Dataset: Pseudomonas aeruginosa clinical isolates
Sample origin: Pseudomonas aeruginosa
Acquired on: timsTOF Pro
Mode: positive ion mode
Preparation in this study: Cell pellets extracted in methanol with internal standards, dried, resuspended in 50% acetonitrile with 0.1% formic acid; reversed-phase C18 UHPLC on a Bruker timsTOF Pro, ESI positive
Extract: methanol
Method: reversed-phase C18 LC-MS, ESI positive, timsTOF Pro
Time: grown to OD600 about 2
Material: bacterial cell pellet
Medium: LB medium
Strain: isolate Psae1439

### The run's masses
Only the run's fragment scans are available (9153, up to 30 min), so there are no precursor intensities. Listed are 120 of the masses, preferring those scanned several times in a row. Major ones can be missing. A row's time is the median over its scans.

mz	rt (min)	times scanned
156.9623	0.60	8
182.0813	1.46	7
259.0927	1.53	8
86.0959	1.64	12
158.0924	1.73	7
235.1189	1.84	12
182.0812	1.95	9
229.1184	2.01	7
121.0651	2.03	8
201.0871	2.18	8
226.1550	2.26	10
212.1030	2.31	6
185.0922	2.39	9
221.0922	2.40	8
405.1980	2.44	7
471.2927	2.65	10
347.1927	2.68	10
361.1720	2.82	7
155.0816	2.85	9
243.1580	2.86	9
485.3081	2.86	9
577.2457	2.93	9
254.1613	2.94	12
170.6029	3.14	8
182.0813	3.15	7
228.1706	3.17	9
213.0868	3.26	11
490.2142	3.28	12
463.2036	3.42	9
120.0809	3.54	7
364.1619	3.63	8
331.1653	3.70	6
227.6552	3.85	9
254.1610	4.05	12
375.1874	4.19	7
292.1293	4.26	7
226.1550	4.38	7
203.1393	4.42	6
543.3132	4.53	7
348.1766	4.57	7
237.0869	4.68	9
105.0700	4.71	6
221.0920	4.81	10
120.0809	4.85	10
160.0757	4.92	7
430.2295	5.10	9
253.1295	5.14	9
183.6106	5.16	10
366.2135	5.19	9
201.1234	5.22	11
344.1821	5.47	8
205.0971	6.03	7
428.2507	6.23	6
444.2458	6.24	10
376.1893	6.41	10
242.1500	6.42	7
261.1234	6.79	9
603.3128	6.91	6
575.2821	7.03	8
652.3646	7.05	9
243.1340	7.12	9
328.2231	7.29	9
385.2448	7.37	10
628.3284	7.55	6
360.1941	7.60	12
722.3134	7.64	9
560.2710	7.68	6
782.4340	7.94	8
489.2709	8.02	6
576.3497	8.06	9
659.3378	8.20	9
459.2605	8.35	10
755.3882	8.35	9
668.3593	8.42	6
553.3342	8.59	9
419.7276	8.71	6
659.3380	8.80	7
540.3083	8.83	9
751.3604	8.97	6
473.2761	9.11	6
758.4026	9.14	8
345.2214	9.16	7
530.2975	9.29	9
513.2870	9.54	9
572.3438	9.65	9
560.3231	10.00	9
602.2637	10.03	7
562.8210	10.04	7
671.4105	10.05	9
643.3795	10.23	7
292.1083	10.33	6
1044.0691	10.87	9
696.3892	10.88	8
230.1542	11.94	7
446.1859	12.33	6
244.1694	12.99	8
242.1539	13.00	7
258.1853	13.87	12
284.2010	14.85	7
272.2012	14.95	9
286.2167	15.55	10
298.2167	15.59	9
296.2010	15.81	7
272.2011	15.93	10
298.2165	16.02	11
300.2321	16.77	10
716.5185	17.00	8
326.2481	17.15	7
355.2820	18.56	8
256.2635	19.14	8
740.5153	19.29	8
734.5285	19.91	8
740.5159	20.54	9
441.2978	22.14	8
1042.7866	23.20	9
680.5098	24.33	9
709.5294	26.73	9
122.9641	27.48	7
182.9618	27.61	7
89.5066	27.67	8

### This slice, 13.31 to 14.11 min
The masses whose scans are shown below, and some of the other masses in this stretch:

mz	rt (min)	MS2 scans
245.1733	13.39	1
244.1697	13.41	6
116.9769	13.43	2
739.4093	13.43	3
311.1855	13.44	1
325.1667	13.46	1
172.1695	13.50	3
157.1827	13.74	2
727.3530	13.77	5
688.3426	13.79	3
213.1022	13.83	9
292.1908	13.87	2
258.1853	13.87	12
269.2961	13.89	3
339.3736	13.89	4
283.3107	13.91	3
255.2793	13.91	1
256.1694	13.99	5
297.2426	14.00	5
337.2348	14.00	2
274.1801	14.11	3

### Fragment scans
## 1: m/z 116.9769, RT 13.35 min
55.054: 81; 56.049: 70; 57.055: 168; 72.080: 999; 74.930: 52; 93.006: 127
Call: Tentative composition C2H6KOS+. This ion alone may not settle the call. Much of the strong signal is not assigned to this ion.

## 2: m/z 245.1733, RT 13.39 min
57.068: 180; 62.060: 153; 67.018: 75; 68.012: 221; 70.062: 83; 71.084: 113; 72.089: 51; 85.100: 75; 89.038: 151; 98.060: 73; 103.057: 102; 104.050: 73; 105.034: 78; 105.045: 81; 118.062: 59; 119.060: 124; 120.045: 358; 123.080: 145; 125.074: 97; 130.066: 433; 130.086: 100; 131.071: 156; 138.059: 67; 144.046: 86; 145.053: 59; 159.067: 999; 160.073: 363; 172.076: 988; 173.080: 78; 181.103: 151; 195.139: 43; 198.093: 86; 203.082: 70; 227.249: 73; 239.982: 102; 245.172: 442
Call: Tentative composition C16H22NO+. What was isolated is the M+1 isotope of that ion. (p = 0.74)

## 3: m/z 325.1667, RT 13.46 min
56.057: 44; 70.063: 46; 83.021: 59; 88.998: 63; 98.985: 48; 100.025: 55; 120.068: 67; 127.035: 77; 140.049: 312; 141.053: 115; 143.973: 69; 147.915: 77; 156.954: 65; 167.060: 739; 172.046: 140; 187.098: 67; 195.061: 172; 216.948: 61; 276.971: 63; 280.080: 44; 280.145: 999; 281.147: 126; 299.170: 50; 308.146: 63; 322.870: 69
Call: Likely formula C18H20N4O2 ([M+H]+, ion C18H21N4O2+). (p = 0.87).
Peak formulas, by exact mass: m/z 280.145 C17H18N3O+ (loss of CH3NO); m/z 187.098 C10H11N4+; m/z 167.060 C11H7N2+; m/z 140.049 C10H6N+

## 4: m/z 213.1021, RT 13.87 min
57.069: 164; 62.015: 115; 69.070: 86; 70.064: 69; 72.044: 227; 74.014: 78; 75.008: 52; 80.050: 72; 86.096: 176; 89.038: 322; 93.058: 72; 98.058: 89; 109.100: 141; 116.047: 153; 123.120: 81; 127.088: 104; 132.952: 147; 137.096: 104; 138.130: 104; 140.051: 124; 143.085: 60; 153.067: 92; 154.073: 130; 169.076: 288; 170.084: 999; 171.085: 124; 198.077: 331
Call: Tentatively Harmine, COc1ccc2c(c1)[nH]c1c(C)nccc12 or a related isomer (C13H12N2O, [M+H]+). (p = 0.55).
Peak formulas, by exact mass: m/z 170.084 C11H10N2+•; m/z 169.076 C11H9N2+ (loss of C2H4O); m/z 143.085 C11H11+ (loss of C2H2N2O); m/z 140.051 C10H6N+ (loss of C3H7NO); m/z 89.038 C7H5+; m/z 80.050 C5H6N+; m/z 72.044 C3H6NO+; m/z 70.064 C4H8N+; m/z 69.070 C5H9+
Chance of each structure for C13H12N2O [M+H]+: Harmine, COc1ccc2c(c1)[nH]c1c(C)nccc12 25%; 6-Methoxyharman, COc1ccc2[nH]c3c(C)nccc3c2c1 9%; 7-methoxy-1-methyl-2H-pyrido[3,4-b]indole, COc1ccc2c3cc[nH]c(C)c-3nc2c1 5%; not listed 61%

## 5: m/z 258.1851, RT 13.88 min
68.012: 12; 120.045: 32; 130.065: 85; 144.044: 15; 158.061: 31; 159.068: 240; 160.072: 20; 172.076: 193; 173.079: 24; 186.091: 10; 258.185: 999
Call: Tentatively 2-n-octyl-4-hydroxyquinoline, CCCCCCCCc1cc(=O)c2ccccc2[nH]1 (C17H23NO, [M+H]+). (p = 0.69). Class: Quinolines and derivatives.
Peak formulas, by exact mass: m/z 258.185 C17H24NO+ precursor; m/z 186.091 C12H12NO+ (loss of C5H12); m/z 172.076 C11H10NO+ (loss of C6H14); m/z 159.068 C10H9NO+•; m/z 158.061 C10H8NO+; m/z 144.044 C9H6NO+; m/z 130.065 C9H8N+; m/z 120.045 C7H6NO+; m/z 68.012 C3H2NO+
Chance of each structure for C17H23NO [M+H]+: 2-n-octyl-4-hydroxyquinoline, CCCCCCCCc1cc(=O)c2ccccc2[nH]1 69%; 2-(6-methylheptyl)-1H-quinolin-4-one, CC(C)CCCCCc1cc(=O)c2ccccc2[nH]1 3%; not listed 28%

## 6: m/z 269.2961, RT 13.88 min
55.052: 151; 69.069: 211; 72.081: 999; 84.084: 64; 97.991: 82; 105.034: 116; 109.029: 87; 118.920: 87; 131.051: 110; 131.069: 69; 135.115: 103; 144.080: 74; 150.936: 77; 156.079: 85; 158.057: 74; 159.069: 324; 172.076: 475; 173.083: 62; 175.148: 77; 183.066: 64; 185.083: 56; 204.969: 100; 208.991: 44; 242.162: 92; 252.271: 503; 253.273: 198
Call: Tentatively CCCCCCCCCCC=CCNCCCCN or a related isomer (C17H36N2, [M+H]+).

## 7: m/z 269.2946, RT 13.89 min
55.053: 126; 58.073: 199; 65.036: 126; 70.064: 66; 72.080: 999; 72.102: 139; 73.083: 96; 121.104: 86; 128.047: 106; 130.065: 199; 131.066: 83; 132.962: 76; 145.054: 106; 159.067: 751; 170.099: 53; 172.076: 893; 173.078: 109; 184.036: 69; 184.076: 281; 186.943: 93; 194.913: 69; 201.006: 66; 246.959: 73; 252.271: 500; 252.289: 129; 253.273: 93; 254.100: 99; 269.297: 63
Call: The ion is C17H37N2+. A better scan would help confirm this. Much of the strong signal is not assigned to this ion.

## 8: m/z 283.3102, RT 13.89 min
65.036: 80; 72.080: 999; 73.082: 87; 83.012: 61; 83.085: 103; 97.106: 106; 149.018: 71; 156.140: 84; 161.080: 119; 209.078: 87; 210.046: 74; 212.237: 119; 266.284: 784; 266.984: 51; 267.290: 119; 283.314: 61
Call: Tentative composition C18H39N2+. A better scan would help confirm this. (p = 0.74).
Peak formulas, by exact mass: m/z 283.314 C18H39N2+ precursor; m/z 266.284 C18H36N+ (loss of NH3); m/z 212.237 C14H30N+ (loss of C4H9N); m/z 83.085 C6H11+; m/z 72.080 C4H10N+

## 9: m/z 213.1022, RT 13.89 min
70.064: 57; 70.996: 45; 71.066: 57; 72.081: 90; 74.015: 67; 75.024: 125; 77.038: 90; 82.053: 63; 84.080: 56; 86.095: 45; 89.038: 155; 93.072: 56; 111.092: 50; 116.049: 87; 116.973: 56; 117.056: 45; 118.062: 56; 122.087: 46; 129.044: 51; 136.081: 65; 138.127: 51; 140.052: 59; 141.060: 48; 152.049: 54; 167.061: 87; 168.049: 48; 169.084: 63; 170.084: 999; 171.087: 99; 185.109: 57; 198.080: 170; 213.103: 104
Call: Likely formula C13H12N2O ([M+H]+, ion C13H13N2O+). (p = 0.83).
Peak formulas, by exact mass: m/z 213.103 C13H13N2O+ precursor; m/z 198.080 C12H10N2O+•; m/z 170.084 C11H10N2+•; m/z 167.061 C11H7N2+ (loss of C2H6O); m/z 152.049 C11H6N+ (loss of C2H7NO); m/z 129.044 C8H5N2+ (loss of C5H8O); m/z 116.049 C8H6N+ (loss of C5H7NO); m/z 89.038 C7H5+; m/z 77.038 C6H5+
Chance of each structure for C13H12N2O [M+H]+: 7-methoxy-1-methyl-2H-pyrido[3,4-b]indole, COc1ccc2c3cc[nH]c(C)c-3nc2c1 20%; 6-Methoxyharman, COc1ccc2[nH]c3c(C)nccc3c2c1 8%; Harmine, COc1ccc2c(c1)[nH]c1c(C)nccc12 4%; not listed 68%

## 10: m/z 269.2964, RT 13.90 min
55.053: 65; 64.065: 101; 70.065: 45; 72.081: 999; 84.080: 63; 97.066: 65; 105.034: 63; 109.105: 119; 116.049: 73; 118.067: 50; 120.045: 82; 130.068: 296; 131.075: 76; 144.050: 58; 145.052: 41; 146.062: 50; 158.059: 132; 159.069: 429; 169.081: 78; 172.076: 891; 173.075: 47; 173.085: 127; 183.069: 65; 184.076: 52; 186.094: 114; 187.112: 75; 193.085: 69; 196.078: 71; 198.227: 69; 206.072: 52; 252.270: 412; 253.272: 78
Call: Tentative composition C17H37N2+. A better scan would help confirm this. Much of the strong signal is not assigned to this ion.

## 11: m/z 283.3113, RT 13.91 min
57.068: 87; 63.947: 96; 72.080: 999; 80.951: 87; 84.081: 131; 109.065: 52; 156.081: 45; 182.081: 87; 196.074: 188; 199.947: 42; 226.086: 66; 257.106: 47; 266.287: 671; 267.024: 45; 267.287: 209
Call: Likely formula C18H38N2 ([M+H]+, ion C18H39N2+). A better scan would help confirm this. (p = 0.72).
Peak formulas, by exact mass: m/z 84.081 C5H10N+; m/z 72.080 C4H10N+

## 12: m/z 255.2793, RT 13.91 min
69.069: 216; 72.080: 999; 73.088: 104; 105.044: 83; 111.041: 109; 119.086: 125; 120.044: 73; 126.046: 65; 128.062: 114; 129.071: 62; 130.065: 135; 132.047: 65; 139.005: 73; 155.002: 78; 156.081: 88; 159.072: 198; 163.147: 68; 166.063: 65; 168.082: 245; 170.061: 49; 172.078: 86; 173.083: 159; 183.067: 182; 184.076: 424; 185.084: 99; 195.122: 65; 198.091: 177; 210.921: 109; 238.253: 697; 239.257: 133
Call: Losses from the precursor: NH3 to 238.253. By mass alone: 72.080 C4H10N+, 69.069 C5H9+. No confident formula. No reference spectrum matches.

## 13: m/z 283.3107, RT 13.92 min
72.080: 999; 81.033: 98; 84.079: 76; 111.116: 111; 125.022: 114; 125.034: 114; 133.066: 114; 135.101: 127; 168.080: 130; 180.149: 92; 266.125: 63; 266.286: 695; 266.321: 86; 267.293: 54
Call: Likely formula C18H38N2 ([M+H]+, ion C18H39N2+). A better scan would help confirm this. (p = 0.75).
Peak formulas, by exact mass: m/z 266.286 C18H36N+ (loss of NH3); m/z 111.116 C8H15+; m/z 72.080 C4H10N+

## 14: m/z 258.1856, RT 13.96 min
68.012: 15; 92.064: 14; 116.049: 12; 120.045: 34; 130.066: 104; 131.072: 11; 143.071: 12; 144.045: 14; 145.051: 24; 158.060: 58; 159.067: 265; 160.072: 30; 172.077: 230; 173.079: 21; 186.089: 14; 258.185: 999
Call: Tentatively 2-n-octyl-4-hydroxyquinoline, CCCCCCCCc1cc(=O)c2ccccc2[nH]1 (C17H23NO, [M+H]+). (p = 0.68).
Peak formulas, by exact mass: m/z 258.185 C17H24NO+ precursor; m/z 172.077 C11H10NO+ (loss of C6H14); m/z 159.067 C10H9NO+•; m/z 158.060 C10H8NO+; m/z 144.045 C9H6NO+; m/z 130.066 C9H8N+; m/z 120.045 C7H6NO+; m/z 68.012 C3H2NO+
Chance of each structure for C17H23NO [M+H]+: 2-n-octyl-4-hydroxyquinoline, CCCCCCCCc1cc(=O)c2ccccc2[nH]1 68%; 2-(6-methylheptyl)-1H-quinolin-4-one, CC(C)CCCCCc1cc(=O)c2ccccc2[nH]1 3%; not listed 29%

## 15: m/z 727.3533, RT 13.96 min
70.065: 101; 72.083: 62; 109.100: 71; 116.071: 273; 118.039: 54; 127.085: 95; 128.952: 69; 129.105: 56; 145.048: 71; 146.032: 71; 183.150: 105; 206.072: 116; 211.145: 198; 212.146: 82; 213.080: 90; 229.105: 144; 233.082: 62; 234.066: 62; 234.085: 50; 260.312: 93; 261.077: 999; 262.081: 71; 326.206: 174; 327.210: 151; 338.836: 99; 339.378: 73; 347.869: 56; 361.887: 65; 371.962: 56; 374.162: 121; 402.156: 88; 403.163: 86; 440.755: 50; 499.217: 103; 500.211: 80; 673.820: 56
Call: By mass alone: 116.071 C5H10NO2+, 70.065 C4H8N+. No confident formula. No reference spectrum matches.

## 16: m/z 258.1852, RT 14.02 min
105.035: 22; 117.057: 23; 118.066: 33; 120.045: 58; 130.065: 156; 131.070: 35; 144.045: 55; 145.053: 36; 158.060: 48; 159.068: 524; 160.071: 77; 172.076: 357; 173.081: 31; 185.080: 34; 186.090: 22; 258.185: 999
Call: Tentatively 2-n-octyl-4-hydroxyquinoline, CCCCCCCCc1cc(=O)c2ccccc2[nH]1 (C17H23NO, [M+H]+). (p = 0.67). Class: Quinolines and derivatives.
Peak formulas, by exact mass: m/z 258.185 C17H24NO+ precursor; m/z 172.076 C11H10NO+ (loss of C6H14); m/z 159.068 C10H9NO+•; m/z 158.060 C10H8NO+; m/z 144.045 C9H6NO+; m/z 130.065 C9H8N+; m/z 120.045 C7H6NO+
Chance of each structure for C17H23NO [M+H]+: 2-n-octyl-4-hydroxyquinoline, CCCCCCCCc1cc(=O)c2ccccc2[nH]1 67%; 2-(6-methylheptyl)-1H-quinolin-4-one, CC(C)CCCCCc1cc(=O)c2ccccc2[nH]1 3%; not listed 30%

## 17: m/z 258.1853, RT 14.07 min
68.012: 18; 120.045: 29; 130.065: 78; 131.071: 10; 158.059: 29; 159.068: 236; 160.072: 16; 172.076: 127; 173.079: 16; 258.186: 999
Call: Tentatively 2-n-octyl-4-hydroxyquinoline, CCCCCCCCc1cc(=O)c2ccccc2[nH]1 (C17H23NO, [M+H]+). (p = 0.69). Class: Quinolines and derivatives.
Peak formulas, by exact mass: m/z 258.186 C17H24NO+ precursor; m/z 172.076 C11H10NO+ (loss of C6H14); m/z 159.068 C10H9NO+•; m/z 158.059 C10H8NO+; m/z 130.065 C9H8N+; m/z 120.045 C7H6NO+; m/z 68.012 C3H2NO+
Chance of each structure for C17H23NO [M+H]+: 2-n-octyl-4-hydroxyquinoline, CCCCCCCCc1cc(=O)c2ccccc2[nH]1 69%; 2-(6-methylheptyl)-1H-quinolin-4-one, CC(C)CCCCCc1cc(=O)c2ccccc2[nH]1 3%; not listed 28%

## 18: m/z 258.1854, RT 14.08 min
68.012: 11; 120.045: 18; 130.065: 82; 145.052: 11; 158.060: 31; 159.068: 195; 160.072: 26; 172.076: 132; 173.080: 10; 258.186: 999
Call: Tentatively 2-n-octyl-4-hydroxyquinoline, CCCCCCCCc1cc(=O)c2ccccc2[nH]1 (C17H23NO, [M+H]+). (p = 0.69). Class: Quinolines and derivatives.
Peak formulas, by exact mass: m/z 258.186 C17H24NO+ precursor; m/z 172.076 C11H10NO+ (loss of C6H14); m/z 159.068 C10H9NO+•; m/z 158.060 C10H8NO+; m/z 130.065 C9H8N+; m/z 120.045 C7H6NO+; m/z 68.012 C3H2NO+
Chance of each structure for C17H23NO [M+H]+: 2-n-octyl-4-hydroxyquinoline, CCCCCCCCc1cc(=O)c2ccccc2[nH]1 69%; 2-(6-methylheptyl)-1H-quinolin-4-one, CC(C)CCCCCc1cc(=O)c2ccccc2[nH]1 3%; not listed 28%

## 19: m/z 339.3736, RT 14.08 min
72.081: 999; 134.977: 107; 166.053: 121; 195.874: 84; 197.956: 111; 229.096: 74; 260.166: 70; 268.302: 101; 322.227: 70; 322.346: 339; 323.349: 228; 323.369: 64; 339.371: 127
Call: Tentatively N'-[(Z)-octadec-9-enyl]butane-1,4-diamine, CCCCCCCCC=CCCCCCCCCNCCCCN or a related isomer (C22H46N2, [M+H]+). (p = 0.60). Class: Organonitrogen compounds. A better scan would help confirm this.
Peak formulas, by exact mass: m/z 339.371 C22H47N2+ precursor; m/z 322.346 C22H44N+ (loss of NH3); m/z 72.081 C4H10N+

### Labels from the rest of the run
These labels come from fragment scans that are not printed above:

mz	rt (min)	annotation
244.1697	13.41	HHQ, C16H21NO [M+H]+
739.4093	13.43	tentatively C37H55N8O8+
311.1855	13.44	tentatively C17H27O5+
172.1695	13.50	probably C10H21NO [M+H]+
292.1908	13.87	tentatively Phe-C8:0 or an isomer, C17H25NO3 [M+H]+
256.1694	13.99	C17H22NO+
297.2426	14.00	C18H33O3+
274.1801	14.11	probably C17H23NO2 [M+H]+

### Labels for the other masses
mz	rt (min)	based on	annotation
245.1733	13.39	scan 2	perhaps an isotope peak of C16H22NO+
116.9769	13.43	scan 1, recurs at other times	tentatively C2H6KOS+ (the spectrum may be mixed) (perhaps background, or a peak's tail)
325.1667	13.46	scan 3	probably C18H20N4O2 [M+H]+
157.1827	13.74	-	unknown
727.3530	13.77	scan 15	unknown
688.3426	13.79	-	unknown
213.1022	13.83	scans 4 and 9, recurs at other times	tentatively Harmine or an isomer, C13H12N2O [M+H]+ (perhaps background, or a peak's tail)
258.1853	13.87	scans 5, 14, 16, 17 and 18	tentatively 2-n-octyl-4-hydroxyquinoline, C17H23NO [M+H]+
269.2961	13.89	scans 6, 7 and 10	tentatively CCCCCCCCCCC=CCNCCCCN or an isomer, C17H36N2 [M+H]+
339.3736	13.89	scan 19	tentatively N'-[(Z)-octadec-9-enyl]butane-1,4-diamine or an isomer, C22H46N2 [M+H]+
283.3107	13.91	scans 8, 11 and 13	probably C18H38N2 [M+H]+
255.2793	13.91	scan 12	unknown
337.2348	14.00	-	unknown